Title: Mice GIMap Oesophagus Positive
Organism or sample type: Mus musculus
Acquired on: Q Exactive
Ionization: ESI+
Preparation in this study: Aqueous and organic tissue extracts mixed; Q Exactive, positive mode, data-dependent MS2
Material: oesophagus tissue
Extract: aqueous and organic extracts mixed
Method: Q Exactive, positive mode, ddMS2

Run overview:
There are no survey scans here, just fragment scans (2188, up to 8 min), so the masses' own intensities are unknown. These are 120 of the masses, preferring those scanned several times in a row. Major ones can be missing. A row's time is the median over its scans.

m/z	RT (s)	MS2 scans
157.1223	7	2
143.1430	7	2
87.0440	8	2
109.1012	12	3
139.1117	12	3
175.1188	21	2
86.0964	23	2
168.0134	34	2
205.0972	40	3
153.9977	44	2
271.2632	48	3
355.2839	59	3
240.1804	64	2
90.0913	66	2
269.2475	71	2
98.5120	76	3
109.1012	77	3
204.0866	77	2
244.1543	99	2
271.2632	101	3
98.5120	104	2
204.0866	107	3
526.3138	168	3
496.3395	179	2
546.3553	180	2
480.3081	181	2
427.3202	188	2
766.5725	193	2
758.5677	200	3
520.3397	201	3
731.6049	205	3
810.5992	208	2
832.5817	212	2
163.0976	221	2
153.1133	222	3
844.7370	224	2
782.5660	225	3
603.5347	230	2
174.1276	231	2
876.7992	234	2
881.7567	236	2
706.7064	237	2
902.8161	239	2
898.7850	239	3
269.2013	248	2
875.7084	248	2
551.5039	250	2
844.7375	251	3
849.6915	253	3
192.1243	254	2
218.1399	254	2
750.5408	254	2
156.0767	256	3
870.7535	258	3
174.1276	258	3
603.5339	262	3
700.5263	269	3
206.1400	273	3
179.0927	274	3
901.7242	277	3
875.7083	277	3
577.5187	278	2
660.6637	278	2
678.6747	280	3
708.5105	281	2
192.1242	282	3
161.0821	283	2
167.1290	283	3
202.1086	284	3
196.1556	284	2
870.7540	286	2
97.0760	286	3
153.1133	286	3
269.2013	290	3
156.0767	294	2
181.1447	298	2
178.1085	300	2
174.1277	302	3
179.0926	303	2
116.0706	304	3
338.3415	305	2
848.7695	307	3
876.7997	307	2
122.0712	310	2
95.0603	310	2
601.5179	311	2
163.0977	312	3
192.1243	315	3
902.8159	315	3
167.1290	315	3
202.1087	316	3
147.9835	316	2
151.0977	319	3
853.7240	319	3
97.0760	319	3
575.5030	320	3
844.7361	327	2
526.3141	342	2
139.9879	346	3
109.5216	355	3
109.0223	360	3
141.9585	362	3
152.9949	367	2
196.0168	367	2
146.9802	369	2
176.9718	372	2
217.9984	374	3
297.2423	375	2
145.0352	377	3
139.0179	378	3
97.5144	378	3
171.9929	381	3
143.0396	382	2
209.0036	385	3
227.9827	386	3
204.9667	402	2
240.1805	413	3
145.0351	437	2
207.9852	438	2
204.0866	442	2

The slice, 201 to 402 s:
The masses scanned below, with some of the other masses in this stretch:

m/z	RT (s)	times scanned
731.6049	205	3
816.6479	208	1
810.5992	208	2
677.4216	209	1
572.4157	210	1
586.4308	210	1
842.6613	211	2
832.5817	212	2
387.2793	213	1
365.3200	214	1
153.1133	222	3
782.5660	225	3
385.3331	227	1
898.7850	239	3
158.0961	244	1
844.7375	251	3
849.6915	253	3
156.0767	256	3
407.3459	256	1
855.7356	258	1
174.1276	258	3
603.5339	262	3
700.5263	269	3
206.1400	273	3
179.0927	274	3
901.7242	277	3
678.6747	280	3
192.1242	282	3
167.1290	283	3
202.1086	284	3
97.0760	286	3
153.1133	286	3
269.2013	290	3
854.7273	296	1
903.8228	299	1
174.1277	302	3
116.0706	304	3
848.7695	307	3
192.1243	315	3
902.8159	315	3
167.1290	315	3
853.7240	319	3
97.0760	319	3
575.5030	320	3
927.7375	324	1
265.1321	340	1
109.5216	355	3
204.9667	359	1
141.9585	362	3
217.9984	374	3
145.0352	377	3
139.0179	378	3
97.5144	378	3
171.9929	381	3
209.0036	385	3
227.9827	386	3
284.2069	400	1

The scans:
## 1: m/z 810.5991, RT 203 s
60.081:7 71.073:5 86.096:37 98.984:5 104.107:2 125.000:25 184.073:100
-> Level 3: PC 38:4 | C46H84NO8P | [M+H]+.
Peak assignments:
  m/z 60.081 C3H10N+
  m/z 86.096 C5H12N+
  m/z 98.984 H4O4P+
  m/z 125.000 C2H6O4P+
  m/z 184.073 C5H15NO4P+

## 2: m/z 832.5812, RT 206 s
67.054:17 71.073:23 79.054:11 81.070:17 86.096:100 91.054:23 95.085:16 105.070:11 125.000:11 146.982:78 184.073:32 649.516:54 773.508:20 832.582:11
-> Comes out with scan 1, and together they fit one molecule, C46H84NO8P, as [M+H]+ there and [M+Na]+ here. So this ion is probably C46H84NNaO8P+.
Peak assignments:
  m/z 79.054 C6H7+
  m/z 81.070 C6H9+
  m/z 86.096 C5H12N+
  m/z 91.054 C7H7+
  m/z 95.085 C7H11+
  m/z 105.070 C8H9+
  m/z 146.982 C2H5NaO4P+
  m/z 773.508 C43H75NaO8P+
  m/z 832.582 precursor

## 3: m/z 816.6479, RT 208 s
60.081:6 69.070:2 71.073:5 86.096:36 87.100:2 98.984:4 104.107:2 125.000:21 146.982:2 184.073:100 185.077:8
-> [M+H]+ of PC 38:1, C46H90NO8P.
Peak assignments:
  m/z 60.081 C3H10N+
  m/z 86.096 C5H12N+
  m/z 98.984 H4O4P+
  m/z 125.000 C2H6O4P+
  m/z 184.073 C5H15NO4P+

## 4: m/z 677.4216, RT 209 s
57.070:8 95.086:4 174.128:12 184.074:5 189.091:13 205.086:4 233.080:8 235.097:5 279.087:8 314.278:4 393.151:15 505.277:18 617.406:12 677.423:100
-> Low-mass fragments fit 174.128 C12H16N+, 95.086 C7H11+, 57.070 C4H9+.

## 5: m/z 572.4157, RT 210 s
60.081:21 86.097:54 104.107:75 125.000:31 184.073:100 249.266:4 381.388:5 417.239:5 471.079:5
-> Low-mass fragments fit 104.107 C5H14NO+, 86.097 C5H12N+, 60.081 C3H10N+.

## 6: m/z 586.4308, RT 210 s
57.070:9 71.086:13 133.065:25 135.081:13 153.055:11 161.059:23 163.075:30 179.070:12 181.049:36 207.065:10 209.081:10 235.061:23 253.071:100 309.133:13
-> Likely formula C32H56O8 ([M+NH4]+, ion C32H60NO8+).
Peak assignments:
  m/z 57.070 C4H9+
  m/z 71.086 C5H11+
  m/z 133.065 C9H9O+
  m/z 135.081 C9H11O+
  m/z 153.055 C8H9O3+
  m/z 161.059 C10H9O2+
  m/z 163.075 C10H11O2+
  m/z 179.070 C10H11O3+
  m/z 181.049 C9H9O4+
  m/z 207.065 C11H11O4+
  m/z 209.081 C11H13O4+
  m/z 235.061 C12H11O5+
  m/z 253.071 C12H13O6+
  m/z 309.133 C16H21O6+

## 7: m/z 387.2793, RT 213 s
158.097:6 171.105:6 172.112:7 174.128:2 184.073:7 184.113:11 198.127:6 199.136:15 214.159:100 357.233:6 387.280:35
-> Ion formula C27H35N2+; adduct and structure open.
Peak assignments:
  m/z 158.097 C11H12N+
  m/z 172.112 C12H14N+
  m/z 184.113 C13H14N+
  m/z 198.127 C14H16N+
  m/z 199.136 C14H17N+•
  m/z 214.159 C15H20N+
  m/z 357.233 C25H29N2+
  m/z 387.280 precursor

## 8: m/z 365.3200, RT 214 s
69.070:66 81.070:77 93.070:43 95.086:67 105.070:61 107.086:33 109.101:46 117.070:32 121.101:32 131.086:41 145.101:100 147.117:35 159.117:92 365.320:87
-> Ion formula C27H41+; adduct and structure open. Likely class: Steroids and steroid derivatives.
Peak assignments:
  m/z 69.070 C5H9+
  m/z 81.070 C6H9+
  m/z 93.070 C7H9+
  m/z 95.086 C7H11+
  m/z 105.070 C8H9+
  m/z 107.086 C8H11+
  m/z 109.101 C8H13+
  m/z 117.070 C9H9+
  m/z 121.101 C9H13+
  m/z 131.086 C10H11+
  m/z 145.101 C11H13+
  m/z 147.117 C11H15+
  m/z 159.117 C12H15+
  m/z 365.320 precursor

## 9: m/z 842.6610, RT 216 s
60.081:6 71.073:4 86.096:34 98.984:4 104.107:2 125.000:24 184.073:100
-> Level 3: PC 40:2 | C48H92NO8P | [M+H]+. Sum composition; the individual chains are not resolved.
Peak assignments:
  m/z 60.081 C3H10N+
  m/z 86.096 C5H12N+
  m/z 125.000 C2H6O4P+
  m/z 184.073 C5H15NO4P+

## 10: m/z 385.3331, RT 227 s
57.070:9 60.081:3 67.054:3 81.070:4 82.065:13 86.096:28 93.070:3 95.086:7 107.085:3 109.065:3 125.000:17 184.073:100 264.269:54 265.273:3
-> Low-mass fragments fit 95.086 C7H11+, 86.096 C5H12N+, 82.065 C5H8N+, 57.070 C4H9+.

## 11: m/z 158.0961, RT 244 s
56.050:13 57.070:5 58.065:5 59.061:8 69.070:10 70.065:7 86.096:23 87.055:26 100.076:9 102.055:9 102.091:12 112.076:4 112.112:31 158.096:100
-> Ion formula C11H12N+; adduct and structure open. Possibly formed in the source.

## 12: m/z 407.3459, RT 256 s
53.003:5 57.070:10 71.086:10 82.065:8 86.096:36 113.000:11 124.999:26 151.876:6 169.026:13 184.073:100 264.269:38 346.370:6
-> Low-mass fragments fit 86.096 C5H12N+, 82.065 C5H8N+, 71.086 C5H11+, 57.070 C4H9+.

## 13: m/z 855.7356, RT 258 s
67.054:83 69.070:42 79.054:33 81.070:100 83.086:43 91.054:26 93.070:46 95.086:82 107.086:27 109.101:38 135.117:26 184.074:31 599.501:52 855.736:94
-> Low-mass fragments fit 135.117 C10H15+, 109.101 C8H13+, 107.086 C8H11+, 95.086 C7H11+, 93.070 C7H9+, 91.054 C7H7+, 83.086 C6H11+, 81.070 C6H9+, 79.054 C6H7+, 69.070 C5H9+, 67.054 C5H7+.

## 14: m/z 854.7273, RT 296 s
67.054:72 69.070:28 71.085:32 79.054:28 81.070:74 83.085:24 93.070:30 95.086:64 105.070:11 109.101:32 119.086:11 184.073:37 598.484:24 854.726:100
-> Low-mass fragments fit 119.086 C9H11+, 109.101 C8H13+, 105.070 C8H9+, 95.086 C7H11+, 93.070 C7H9+, 83.085 C6H11+, 81.070 C6H9+, 79.054 C6H7+, 71.085 C5H11+, 69.070 C5H9+, 67.054 C5H7+.

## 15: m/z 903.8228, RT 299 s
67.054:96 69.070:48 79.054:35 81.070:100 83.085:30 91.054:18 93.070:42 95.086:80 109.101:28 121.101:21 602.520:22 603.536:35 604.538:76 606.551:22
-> Best ion formula, uncertain: C57H108NO6+.

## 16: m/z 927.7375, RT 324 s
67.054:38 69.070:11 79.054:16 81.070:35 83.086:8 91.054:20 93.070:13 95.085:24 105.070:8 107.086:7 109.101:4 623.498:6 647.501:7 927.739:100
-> Best ion formula, uncertain: C59H100NaO6+.
Peak assignments:
  m/z 67.054 C5H7+
  m/z 69.070 C5H9+
  m/z 79.054 C6H7+
  m/z 81.070 C6H9+
  m/z 83.086 C6H11+
  m/z 91.054 C7H7+
  m/z 93.070 C7H9+
  m/z 95.085 C7H11+
  m/z 105.070 C8H9+
  m/z 107.086 C8H11+
  m/z 109.101 C8H13+
  m/z 647.501 C41H68NaO4+
  m/z 927.739 precursor

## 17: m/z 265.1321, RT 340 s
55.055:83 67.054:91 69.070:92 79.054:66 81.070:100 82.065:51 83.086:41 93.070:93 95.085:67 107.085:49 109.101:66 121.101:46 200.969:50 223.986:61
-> Low-mass fragments fit 121.101 C9H13+, 109.101 C8H13+, 107.085 C8H11+, 95.085 C7H11+, 93.070 C7H9+, 83.086 C6H11+, 82.065 C5H8N+, 81.070 C6H9+, 79.054 C6H7+, 69.070 C5H9+, 67.054 C5H7+, 55.055 C4H7+.

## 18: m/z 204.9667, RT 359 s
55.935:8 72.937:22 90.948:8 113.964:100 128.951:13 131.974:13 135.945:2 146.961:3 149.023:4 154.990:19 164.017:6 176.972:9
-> Reads as inorganic or metal-containing ion.

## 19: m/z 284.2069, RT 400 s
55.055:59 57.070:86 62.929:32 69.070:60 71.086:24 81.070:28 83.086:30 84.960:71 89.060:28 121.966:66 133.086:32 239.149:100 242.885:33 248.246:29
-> Best ion formula, uncertain: C12H30NO6+. This spectrum alone may not be enough to confirm it.
Peak assignments:
  m/z 55.055 C4H7+
  m/z 57.070 C4H9+
  m/z 69.070 C5H9+
  m/z 71.086 C5H11+
  m/z 81.070 C6H9+
  m/z 83.086 C6H11+
  m/z 89.060 C4H9O2+
  m/z 133.086 C6H13O3+
  m/z 239.149 C10H23O6+
Possible structures for C12H26O6 [M+NH4]+ (probability):
  3,6,9,12,15-Pentaoxaheptadecan-1-ol, CCOCCOCCOCCOCCOCCO (0.38)
  something else (0.62)

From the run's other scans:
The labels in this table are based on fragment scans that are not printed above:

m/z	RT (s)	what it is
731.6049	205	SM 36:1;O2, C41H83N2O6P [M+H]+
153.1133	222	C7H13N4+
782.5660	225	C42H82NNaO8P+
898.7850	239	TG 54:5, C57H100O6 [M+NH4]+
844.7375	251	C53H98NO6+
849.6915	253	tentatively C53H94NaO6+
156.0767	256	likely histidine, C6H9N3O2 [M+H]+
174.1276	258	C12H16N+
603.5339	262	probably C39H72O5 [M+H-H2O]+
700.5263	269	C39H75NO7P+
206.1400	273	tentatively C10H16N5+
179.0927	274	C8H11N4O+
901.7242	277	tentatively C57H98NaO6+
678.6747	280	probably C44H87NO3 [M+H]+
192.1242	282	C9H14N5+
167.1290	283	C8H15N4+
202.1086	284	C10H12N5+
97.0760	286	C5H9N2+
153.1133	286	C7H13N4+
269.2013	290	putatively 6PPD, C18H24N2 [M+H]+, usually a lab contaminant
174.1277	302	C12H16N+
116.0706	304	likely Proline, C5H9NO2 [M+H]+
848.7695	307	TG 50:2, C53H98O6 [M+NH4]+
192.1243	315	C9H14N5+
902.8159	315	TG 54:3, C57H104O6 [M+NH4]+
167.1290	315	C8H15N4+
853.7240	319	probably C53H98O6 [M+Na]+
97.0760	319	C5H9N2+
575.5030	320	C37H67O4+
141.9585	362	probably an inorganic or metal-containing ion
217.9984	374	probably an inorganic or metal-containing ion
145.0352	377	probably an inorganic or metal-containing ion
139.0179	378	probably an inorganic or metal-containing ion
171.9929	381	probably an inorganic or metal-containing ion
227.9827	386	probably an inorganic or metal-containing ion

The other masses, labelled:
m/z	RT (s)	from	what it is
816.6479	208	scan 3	PC 38:1, C46H90NO8P [M+H]+
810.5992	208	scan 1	PC 38:4, C46H84NO8P [M+H]+
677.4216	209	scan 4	not assigned
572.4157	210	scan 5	not assigned
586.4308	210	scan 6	probably C32H56O8 [M+NH4]+
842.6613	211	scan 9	PC 40:2, C48H92NO8P [M+H]+
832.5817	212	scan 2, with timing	probably [M+Na]+ of the molecule that gives 810.5992 (PC 38:4)
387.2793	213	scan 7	C27H35N2+
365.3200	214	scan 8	C27H41+
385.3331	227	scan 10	not assigned
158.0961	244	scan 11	probably C11H12N+
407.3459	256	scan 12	not assigned
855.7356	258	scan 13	not assigned
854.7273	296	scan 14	not assigned
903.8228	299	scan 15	perhaps an isotope peak of C57H108NO6+
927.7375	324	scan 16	tentatively C59H100NaO6+
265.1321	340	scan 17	not assigned
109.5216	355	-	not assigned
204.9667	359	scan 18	probably an inorganic or metal-containing ion
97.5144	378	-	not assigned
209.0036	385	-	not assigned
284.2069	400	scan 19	tentatively C12H30NO6+

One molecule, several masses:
- At 208 s, 2 masses probably come from one molecule, PC 38:4 (C46H84NO8P): 810.5992 [M+H]+ and 832.5817 [M+Na]+.